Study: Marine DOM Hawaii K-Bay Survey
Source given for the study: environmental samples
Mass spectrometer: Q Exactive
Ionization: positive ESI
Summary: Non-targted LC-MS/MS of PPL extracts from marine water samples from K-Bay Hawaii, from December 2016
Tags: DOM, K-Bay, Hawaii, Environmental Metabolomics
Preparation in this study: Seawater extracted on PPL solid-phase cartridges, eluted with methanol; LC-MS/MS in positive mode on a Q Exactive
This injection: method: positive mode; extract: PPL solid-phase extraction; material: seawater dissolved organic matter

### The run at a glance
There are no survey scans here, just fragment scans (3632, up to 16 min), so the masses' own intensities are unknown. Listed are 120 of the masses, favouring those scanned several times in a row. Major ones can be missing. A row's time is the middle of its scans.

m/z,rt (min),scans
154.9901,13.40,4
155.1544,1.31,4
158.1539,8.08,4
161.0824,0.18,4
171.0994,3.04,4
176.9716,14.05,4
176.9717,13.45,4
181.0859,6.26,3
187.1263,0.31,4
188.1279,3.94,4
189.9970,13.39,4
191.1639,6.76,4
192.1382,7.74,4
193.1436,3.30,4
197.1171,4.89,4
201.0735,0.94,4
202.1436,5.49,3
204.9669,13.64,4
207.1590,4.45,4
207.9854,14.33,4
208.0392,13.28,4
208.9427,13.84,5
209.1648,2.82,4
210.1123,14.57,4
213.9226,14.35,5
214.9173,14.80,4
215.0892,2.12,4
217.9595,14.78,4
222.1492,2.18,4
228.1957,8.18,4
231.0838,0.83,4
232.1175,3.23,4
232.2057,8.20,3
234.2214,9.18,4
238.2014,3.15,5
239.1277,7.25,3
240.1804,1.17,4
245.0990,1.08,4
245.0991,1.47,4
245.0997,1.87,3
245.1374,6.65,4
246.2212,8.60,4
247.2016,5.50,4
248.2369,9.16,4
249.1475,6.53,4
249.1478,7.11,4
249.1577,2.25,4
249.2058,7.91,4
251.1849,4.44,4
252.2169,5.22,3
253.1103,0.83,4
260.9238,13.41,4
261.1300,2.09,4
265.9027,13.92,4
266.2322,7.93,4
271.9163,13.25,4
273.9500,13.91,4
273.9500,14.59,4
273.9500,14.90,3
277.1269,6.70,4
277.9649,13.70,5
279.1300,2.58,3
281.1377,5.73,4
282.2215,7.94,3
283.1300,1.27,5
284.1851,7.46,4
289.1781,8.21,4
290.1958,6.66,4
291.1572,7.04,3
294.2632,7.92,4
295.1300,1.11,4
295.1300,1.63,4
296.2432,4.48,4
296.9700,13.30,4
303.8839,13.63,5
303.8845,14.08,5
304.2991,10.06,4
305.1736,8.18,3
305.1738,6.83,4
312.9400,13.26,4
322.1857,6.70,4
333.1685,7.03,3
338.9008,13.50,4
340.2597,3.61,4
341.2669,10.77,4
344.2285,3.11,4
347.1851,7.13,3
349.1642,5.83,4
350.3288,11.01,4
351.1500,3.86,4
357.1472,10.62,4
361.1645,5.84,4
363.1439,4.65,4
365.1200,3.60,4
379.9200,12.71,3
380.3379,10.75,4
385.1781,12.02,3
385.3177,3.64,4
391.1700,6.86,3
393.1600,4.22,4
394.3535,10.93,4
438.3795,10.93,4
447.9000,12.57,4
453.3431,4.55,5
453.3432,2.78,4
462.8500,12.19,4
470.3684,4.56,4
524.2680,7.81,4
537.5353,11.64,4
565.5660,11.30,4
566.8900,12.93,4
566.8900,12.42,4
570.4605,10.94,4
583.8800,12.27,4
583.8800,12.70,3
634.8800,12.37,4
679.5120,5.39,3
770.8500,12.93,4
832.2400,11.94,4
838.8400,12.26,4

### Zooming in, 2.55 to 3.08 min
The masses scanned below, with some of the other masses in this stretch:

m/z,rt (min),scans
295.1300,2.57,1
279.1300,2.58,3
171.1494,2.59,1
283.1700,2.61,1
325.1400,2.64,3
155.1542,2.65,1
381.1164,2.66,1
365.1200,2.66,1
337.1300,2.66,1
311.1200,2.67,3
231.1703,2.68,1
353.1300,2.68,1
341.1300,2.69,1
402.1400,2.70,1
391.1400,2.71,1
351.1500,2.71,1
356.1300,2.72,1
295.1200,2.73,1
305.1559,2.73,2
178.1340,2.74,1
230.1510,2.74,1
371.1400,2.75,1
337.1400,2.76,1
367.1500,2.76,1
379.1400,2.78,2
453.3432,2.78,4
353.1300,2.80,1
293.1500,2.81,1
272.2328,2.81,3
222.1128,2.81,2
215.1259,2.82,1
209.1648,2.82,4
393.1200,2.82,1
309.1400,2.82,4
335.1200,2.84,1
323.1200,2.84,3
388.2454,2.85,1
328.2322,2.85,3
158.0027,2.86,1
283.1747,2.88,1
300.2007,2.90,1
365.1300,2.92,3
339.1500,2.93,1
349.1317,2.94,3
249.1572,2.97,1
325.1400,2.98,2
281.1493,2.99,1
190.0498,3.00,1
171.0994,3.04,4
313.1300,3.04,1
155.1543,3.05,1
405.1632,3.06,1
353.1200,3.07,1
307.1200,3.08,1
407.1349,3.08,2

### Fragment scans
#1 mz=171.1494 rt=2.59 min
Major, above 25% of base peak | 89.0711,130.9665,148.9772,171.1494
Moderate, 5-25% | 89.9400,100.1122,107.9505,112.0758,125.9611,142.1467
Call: Likely formula C9H18N2O ([M+H]+, ion C9H19N2O+). Much of the strong signal is not assigned to this ion.

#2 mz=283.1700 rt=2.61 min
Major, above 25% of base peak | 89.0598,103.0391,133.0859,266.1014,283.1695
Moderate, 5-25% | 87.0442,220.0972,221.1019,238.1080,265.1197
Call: Fragments with one fitting formula: 89.0598 C4H9O2+, 87.0442 C4H7O2+.

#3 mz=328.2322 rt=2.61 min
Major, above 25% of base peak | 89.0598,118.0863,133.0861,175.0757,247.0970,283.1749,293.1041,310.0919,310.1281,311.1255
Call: Ion formula probably C14H34NO7+. Confidence 0.87. Likely class: Organooxygen compounds. A better scan would help confirm this.
Peak formulas, by exact mass: 283.1749 = C12H27O7+; 133.0861 = C6H13O3+; 89.0598 = C4H9O2+

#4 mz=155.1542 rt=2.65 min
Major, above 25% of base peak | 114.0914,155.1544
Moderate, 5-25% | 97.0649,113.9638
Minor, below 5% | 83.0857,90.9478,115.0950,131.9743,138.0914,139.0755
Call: Fragments with one fitting formula: 83.0857 C6H11+.

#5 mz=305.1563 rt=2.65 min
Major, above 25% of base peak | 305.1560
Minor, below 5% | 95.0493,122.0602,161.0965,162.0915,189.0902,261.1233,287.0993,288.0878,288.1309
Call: Ion formula probably C12H26NaO7+. This ion alone may not settle the call.

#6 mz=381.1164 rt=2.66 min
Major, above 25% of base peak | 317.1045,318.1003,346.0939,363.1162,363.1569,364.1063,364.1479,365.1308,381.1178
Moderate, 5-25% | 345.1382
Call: Reads as metal adduct ion. Confidence 0.63.

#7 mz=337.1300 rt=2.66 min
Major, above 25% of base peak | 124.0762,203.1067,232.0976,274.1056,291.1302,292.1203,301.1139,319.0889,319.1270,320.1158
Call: Unassigned.

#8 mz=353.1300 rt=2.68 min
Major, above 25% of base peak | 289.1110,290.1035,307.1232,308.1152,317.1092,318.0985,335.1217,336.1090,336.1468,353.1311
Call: Ion formula probably C17H19F2N2O4+. A better scan would help confirm this. Confidence 0.79.
Peak formulas, by exact mass: 353.1311 = C17H19F2N2O4+ (precursor); 335.1217 = C17H17F2N2O3+; 317.1092 = C17H15F2N2O2+; 308.1152 = C15H17FN2O4+•; 307.1232 = C16H17F2N2O2+

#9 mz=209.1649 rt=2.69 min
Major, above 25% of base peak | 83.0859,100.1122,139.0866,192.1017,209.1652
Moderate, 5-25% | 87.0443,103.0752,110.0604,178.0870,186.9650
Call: Ion formula probably C12H21N2O+. Confidence 0.88.
Peak formulas, by exact mass: 209.1652 = C12H21N2O+ (precursor); 139.0866 = C7H11N2O+; 110.0604 = C6H8NO+; 100.1122 = C6H14N+; 83.0859 = C6H11+

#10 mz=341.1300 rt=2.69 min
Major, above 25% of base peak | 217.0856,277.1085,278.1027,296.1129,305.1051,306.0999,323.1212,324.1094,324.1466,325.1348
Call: Mass differences fit H2O to 323.1212.

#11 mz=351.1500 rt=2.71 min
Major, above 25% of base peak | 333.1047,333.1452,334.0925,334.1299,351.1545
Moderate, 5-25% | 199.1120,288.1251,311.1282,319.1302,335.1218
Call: No annotation.

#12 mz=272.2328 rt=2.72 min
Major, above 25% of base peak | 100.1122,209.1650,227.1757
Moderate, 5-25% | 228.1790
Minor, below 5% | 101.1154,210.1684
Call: Mass differences fit C2H7N to 227.1757. Formula candidates: C14H30N3O2+, score 0.52. If right, neutral C14H29N3O2, [M+H]+. Under C14H30N3O2+: assigned ions: 227.1757 C12H23N2O2+, 209.1650 C12H21N2O+, 100.1122 C6H14N+.

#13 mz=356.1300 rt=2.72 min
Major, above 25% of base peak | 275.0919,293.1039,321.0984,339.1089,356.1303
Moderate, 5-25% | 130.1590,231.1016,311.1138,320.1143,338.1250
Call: Reads as metal adduct ion. Confidence 0.65.

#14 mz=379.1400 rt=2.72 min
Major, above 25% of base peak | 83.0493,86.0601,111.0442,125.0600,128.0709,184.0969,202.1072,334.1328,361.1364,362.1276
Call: Ion formula probably C19H24ClN2O4+. Confidence 0.58.
Candidates for C19H23ClN2O4 [M+H]+, with the chance of each: O=C(CC1C=CC(NC(=O)C2CC2)C(CO)O1)NCc1ccccc1Cl (0.44); none of these (0.56)
Peak formulas, by exact mass: 202.1072 = C9H16NO4+; 184.0969 = C9H14NO3+; 128.0709 = C6H10NO2+; 125.0600 = C7H9O2+; 111.0442 = C6H7O2+; 86.0601 = C4H8NO+; 83.0493 = C5H7O+

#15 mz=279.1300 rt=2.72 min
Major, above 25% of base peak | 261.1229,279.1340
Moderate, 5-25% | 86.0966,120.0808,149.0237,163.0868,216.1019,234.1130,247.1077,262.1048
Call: Mass differences fit NH3 to 262.1048. Fragments with one fitting formula: 120.0808 C8H10N+, 86.0966 C5H12N+.

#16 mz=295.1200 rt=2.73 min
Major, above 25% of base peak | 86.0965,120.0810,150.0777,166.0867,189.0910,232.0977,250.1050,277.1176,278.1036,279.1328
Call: Fragments with one fitting formula: 120.0810 C8H10N+, 86.0965 C5H12N+.

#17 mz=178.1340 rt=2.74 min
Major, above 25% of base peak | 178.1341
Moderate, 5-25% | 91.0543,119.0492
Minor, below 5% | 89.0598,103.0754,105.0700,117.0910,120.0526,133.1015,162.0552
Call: Fragments with one fitting formula: 91.0543 C7H7+.

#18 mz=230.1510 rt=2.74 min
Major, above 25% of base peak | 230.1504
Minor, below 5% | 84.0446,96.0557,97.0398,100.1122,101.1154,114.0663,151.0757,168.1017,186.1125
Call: Fragments with one fitting formula: 100.1122 C6H14N+, 97.0398 C4H5N2O+, 84.0446 C4H6NO+.

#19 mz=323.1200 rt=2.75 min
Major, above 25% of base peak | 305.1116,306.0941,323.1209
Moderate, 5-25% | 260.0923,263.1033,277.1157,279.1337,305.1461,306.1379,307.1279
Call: Mass differences fit NH3 to 306.0941, CH2O2 to 277.1157. Formula candidates: C13H20N2NaO6+, score 0.17.

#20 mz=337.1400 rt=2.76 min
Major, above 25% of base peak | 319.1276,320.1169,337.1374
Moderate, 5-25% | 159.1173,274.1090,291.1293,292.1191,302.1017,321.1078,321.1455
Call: Mass differences fit H2O + NH3 to 302.1017, CH3NO to 292.1191. Fragments with one fitting formula: 159.1173 C12H15+.

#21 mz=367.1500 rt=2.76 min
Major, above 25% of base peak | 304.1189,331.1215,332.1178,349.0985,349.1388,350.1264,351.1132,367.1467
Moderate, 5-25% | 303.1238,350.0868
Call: Mass differences fit H2O to 349.1388.

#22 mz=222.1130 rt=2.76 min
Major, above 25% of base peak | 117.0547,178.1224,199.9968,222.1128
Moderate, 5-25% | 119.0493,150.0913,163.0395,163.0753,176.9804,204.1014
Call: Likely formula C12H15NO3 ([M+H]+, ion C12H16NO3+). Confidence 0.81.
Peak formulas, by exact mass: 222.1128 = C12H16NO3+ (precursor); 204.1014 = C12H14NO2+; 178.1224 = C11H16NO+; 163.0753 = C10H11O2+; 163.0395 = C9H7O3+; 150.0913 = C9H12NO+; 119.0493 = C8H7O+; 117.0547 = C5H9O3+

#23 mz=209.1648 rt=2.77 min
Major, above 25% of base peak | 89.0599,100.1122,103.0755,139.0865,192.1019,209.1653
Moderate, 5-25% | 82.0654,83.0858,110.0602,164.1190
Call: Ion formula probably C12H21N2O+. Confidence 0.80.
Peak formulas, by exact mass: 209.1653 = C12H21N2O+ (precursor); 164.1190 = C11H16O+•; 139.0865 = C7H11N2O+; 110.0602 = C6H8NO+; 100.1122 = C6H14N+; 83.0858 = C6H11+; 82.0654 = C5H8N+

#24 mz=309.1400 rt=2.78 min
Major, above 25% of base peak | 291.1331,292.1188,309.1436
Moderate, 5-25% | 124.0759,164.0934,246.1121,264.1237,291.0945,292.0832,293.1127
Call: Likely calcium adduct ion: CaC12H29O4S+. Confidence 0.65.

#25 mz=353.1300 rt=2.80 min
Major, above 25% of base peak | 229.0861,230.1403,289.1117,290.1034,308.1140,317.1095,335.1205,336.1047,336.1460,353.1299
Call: Ion formula probably C20H18FN2O3+. Confidence 0.58.
Candidates for C20H17FN2O3 [M+H]+, with the chance of each: NC(=O)c1cc(C(O)CO)cc(-c2ccc(-c3ccc(F)cc3)cc2)n1 (0.07); NC(=O)c1cc(-c2ccc(-c3ccc(F)cc3)cc2)cc(C(O)CO)n1 (0.03); none of these (0.90)
Peak formulas, by exact mass: 353.1299 = C20H18FN2O3+ (precursor); 336.1047 = C20H15FNO3+; 335.1205 = C20H16FN2O2+; 317.1095 = C20H14FN2O+; 308.1140 = C18H16N2O3+•; 290.1034 = C18H14N2O2+•; 229.0861 = C14H13O3+

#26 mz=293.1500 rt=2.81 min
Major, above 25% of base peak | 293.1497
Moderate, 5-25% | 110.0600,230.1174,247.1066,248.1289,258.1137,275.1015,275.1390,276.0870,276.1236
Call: Likely formula C15H20N2O4 ([M+H]+, ion C15H21N2O4+). Confidence 0.86.
Candidates for C15H20N2O4 [M+H]+, with the chance of each: Bripiodionen, CC(C)C1OC(=C2C(=O)C(CC(N)=O)N=C2O)C=CC1C (0.06); Fusarochromanone, CC1(C)CC(=O)c2c(ccc(C(=O)CC(N)CO)c2N)O1 (0.05); none of these (0.89)
Peak formulas, by exact mass: 293.1497 = C15H21N2O4+ (precursor); 276.1236 = C15H18NO4+; 275.1390 = C15H19N2O3+; 258.1137 = C15H16NO3+; 248.1289 = C14H18NO3+; 247.1066 = C13H15N2O3+; 230.1174 = C14H16NO2+; 110.0600 = C6H8NO+

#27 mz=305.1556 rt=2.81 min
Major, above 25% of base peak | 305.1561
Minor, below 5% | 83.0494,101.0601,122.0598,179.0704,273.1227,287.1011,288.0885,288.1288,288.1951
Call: Composition C12H26NaO7+; not identified further. This ion alone may not settle the call.

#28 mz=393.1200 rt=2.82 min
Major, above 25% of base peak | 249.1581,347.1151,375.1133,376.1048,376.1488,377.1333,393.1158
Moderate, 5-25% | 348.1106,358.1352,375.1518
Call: Mass differences fit CH2O2 to 347.1151.

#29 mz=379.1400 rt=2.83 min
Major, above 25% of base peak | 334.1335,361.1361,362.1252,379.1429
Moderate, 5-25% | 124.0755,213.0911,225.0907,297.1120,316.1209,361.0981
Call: Unknown.

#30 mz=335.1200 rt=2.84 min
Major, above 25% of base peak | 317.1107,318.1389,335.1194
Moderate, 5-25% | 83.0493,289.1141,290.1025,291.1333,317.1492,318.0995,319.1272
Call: Ion formula probably C17H17F2N2O3+. Confidence 0.60.
Peak formulas, by exact mass: 335.1194 = C17H17F2N2O3+ (precursor); 317.1107 = C17H15F2N2O2+; 289.1141 = C16H15F2N2O+; 83.0493 = C5H7O+

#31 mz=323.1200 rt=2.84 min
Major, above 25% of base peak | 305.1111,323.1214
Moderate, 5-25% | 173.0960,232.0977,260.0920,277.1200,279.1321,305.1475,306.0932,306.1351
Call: Mass differences fit NH3 to 306.0932, H2O to 305.1111, CO2 to 279.1321.

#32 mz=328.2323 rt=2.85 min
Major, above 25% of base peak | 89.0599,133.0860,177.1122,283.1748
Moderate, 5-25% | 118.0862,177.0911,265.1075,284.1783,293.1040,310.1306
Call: Ion formula probably C14H34NO7+. Confidence 0.86. Likely class: Organooxygen compounds. A better scan would help confirm this.
Peak formulas, by exact mass: 283.1748 = C12H27O7+; 177.1122 = C8H17O4+; 177.0911 = C11H13O2+; 133.0860 = C6H13O3+; 89.0599 = C4H9O2+

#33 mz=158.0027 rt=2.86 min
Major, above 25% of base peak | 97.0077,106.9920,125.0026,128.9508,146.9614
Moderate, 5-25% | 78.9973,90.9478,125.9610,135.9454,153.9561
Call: Unknown.

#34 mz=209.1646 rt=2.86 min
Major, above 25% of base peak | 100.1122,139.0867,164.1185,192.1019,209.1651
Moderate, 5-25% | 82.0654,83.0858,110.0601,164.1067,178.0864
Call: Ion formula probably C12H21N2O+. Confidence 0.88.
Peak formulas, by exact mass: 209.1651 = C12H21N2O+ (precursor); 164.1185 = C11H16O+•; 164.1067 = C10H14NO+; 139.0867 = C7H11N2O+; 110.0601 = C6H8NO+; 100.1122 = C6H14N+; 83.0858 = C6H11+; 82.0654 = C5H8N+

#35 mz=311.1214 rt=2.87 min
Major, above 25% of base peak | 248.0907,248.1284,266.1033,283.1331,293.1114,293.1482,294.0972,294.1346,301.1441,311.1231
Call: Ion formula probably C14H19N2O6+. A better scan would help confirm this. Confidence 0.60.
Peak formulas, by exact mass: 311.1231 = C14H19N2O6+ (precursor); 294.0972 = C14H16NO6+; 293.1114 = C14H17N2O5+; 266.1033 = C13H16NO5+; 248.0907 = C13H14NO4+

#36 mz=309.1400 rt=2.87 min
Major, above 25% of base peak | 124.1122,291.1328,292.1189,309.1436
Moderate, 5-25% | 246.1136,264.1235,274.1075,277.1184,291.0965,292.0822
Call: Fragments with one fitting formula: 124.1122 C8H14N+.

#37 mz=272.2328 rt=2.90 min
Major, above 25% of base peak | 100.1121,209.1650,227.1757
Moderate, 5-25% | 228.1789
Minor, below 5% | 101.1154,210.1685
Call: Mass differences fit C2H7N to 227.1757. Formula candidates: C14H30N3O2+, score 0.53. If right, neutral C14H29N3O2, [M+H]+. Under C14H30N3O2+: assigned ions: 227.1757 C12H23N2O2+, 209.1650 C12H21N2O+, 100.1121 C6H14N+.

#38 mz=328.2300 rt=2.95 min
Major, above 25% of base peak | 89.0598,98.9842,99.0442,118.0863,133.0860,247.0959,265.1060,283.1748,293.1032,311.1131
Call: Fragments with one fitting formula: 118.0863 C5H12NO2+, 89.0598 C4H9O2+.

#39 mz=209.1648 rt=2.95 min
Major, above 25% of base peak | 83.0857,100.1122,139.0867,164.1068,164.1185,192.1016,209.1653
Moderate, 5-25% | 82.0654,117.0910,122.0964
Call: Ion formula probably C12H21N2O+. Confidence 0.88.
Peak formulas, by exact mass: 209.1653 = C12H21N2O+ (precursor); 164.1185 = C11H16O+•; 164.1068 = C10H14NO+; 139.0867 = C7H11N2O+; 122.0964 = C8H12N+; 100.1122 = C6H14N+; 83.0857 = C6H11+; 82.0654 = C5H8N+

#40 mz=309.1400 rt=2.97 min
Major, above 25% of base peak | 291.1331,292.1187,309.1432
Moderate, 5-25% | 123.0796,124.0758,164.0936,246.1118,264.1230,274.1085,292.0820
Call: Likely calcium adduct ion: CaC12H29O4S+. Confidence 0.65.

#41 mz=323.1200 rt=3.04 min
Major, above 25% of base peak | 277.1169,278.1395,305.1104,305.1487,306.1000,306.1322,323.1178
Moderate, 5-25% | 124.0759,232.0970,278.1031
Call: Likely calcium adduct ion: CaC12H27O5S+. Confidence 0.58.

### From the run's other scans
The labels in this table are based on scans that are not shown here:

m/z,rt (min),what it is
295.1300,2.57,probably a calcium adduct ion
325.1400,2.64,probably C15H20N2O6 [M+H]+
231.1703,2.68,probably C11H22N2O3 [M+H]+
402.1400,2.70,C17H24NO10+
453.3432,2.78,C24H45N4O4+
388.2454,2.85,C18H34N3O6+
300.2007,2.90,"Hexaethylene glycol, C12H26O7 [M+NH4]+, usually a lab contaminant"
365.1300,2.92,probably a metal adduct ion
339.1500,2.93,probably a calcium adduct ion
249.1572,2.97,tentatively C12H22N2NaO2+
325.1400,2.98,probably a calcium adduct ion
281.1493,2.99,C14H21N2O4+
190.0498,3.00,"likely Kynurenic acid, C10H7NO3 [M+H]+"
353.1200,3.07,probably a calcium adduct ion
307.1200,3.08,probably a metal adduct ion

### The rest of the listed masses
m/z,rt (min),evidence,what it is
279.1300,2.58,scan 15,no label
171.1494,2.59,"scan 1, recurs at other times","probably C9H18N2O [M+H]+ (the spectrum may be mixed) (perhaps background, or a peak's tail)"
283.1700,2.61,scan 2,no label
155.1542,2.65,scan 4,no label
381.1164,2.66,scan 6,probably a metal adduct ion
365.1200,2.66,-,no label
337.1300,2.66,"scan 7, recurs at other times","no label (perhaps background, or a peak's tail)"
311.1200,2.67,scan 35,tentatively C14H19N2O6+
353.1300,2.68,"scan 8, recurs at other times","tentatively C17H19F2N2O4+ (perhaps background, or a peak's tail)"
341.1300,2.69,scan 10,no label
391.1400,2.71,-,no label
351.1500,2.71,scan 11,no label
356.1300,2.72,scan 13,probably a metal adduct ion
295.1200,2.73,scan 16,no label
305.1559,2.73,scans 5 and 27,tentatively C12H26NaO7+
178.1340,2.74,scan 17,no label
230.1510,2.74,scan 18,no label
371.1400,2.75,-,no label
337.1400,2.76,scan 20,no label
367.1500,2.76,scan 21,no label
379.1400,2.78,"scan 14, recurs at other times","tentatively C19H24ClN2O4+ (perhaps background, or a peak's tail)"
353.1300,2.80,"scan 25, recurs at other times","tentatively C20H18FN2O3+ (perhaps background, or a peak's tail)"
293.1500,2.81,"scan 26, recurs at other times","probably C15H20N2O4 [M+H]+ (perhaps background, or a peak's tail)"
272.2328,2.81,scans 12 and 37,no label
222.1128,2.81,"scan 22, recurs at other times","probably C12H15NO3 [M+H]+ (perhaps background, or a peak's tail)"
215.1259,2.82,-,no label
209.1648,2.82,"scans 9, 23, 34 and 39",tentatively C12H21N2O+
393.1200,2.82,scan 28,no label
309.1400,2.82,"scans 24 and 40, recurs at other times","probably a calcium adduct ion (perhaps background, or a peak's tail)"
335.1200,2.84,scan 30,tentatively C17H17F2N2O3+
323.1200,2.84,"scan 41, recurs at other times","probably a calcium adduct ion (perhaps background, or a peak's tail)"
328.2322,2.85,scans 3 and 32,"tentatively C14H34NO7+, in a PEG-type series, so probably a contaminant"
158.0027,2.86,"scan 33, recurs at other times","no label (perhaps background, or a peak's tail)"
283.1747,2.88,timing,"probably [M+H]+ of the molecule that gives 300.2007 (Hexaethylene glycol), usually a lab contaminant"
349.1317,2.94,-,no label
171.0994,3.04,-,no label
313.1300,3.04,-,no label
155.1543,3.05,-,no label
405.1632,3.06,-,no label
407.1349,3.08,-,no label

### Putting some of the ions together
- At 2.90 min, 2 masses probably come from one molecule, Hexaethylene glycol (C12H26O7), usually a lab contaminant: 300.2007 [M+NH4]+ and 283.1747 [M+H]+.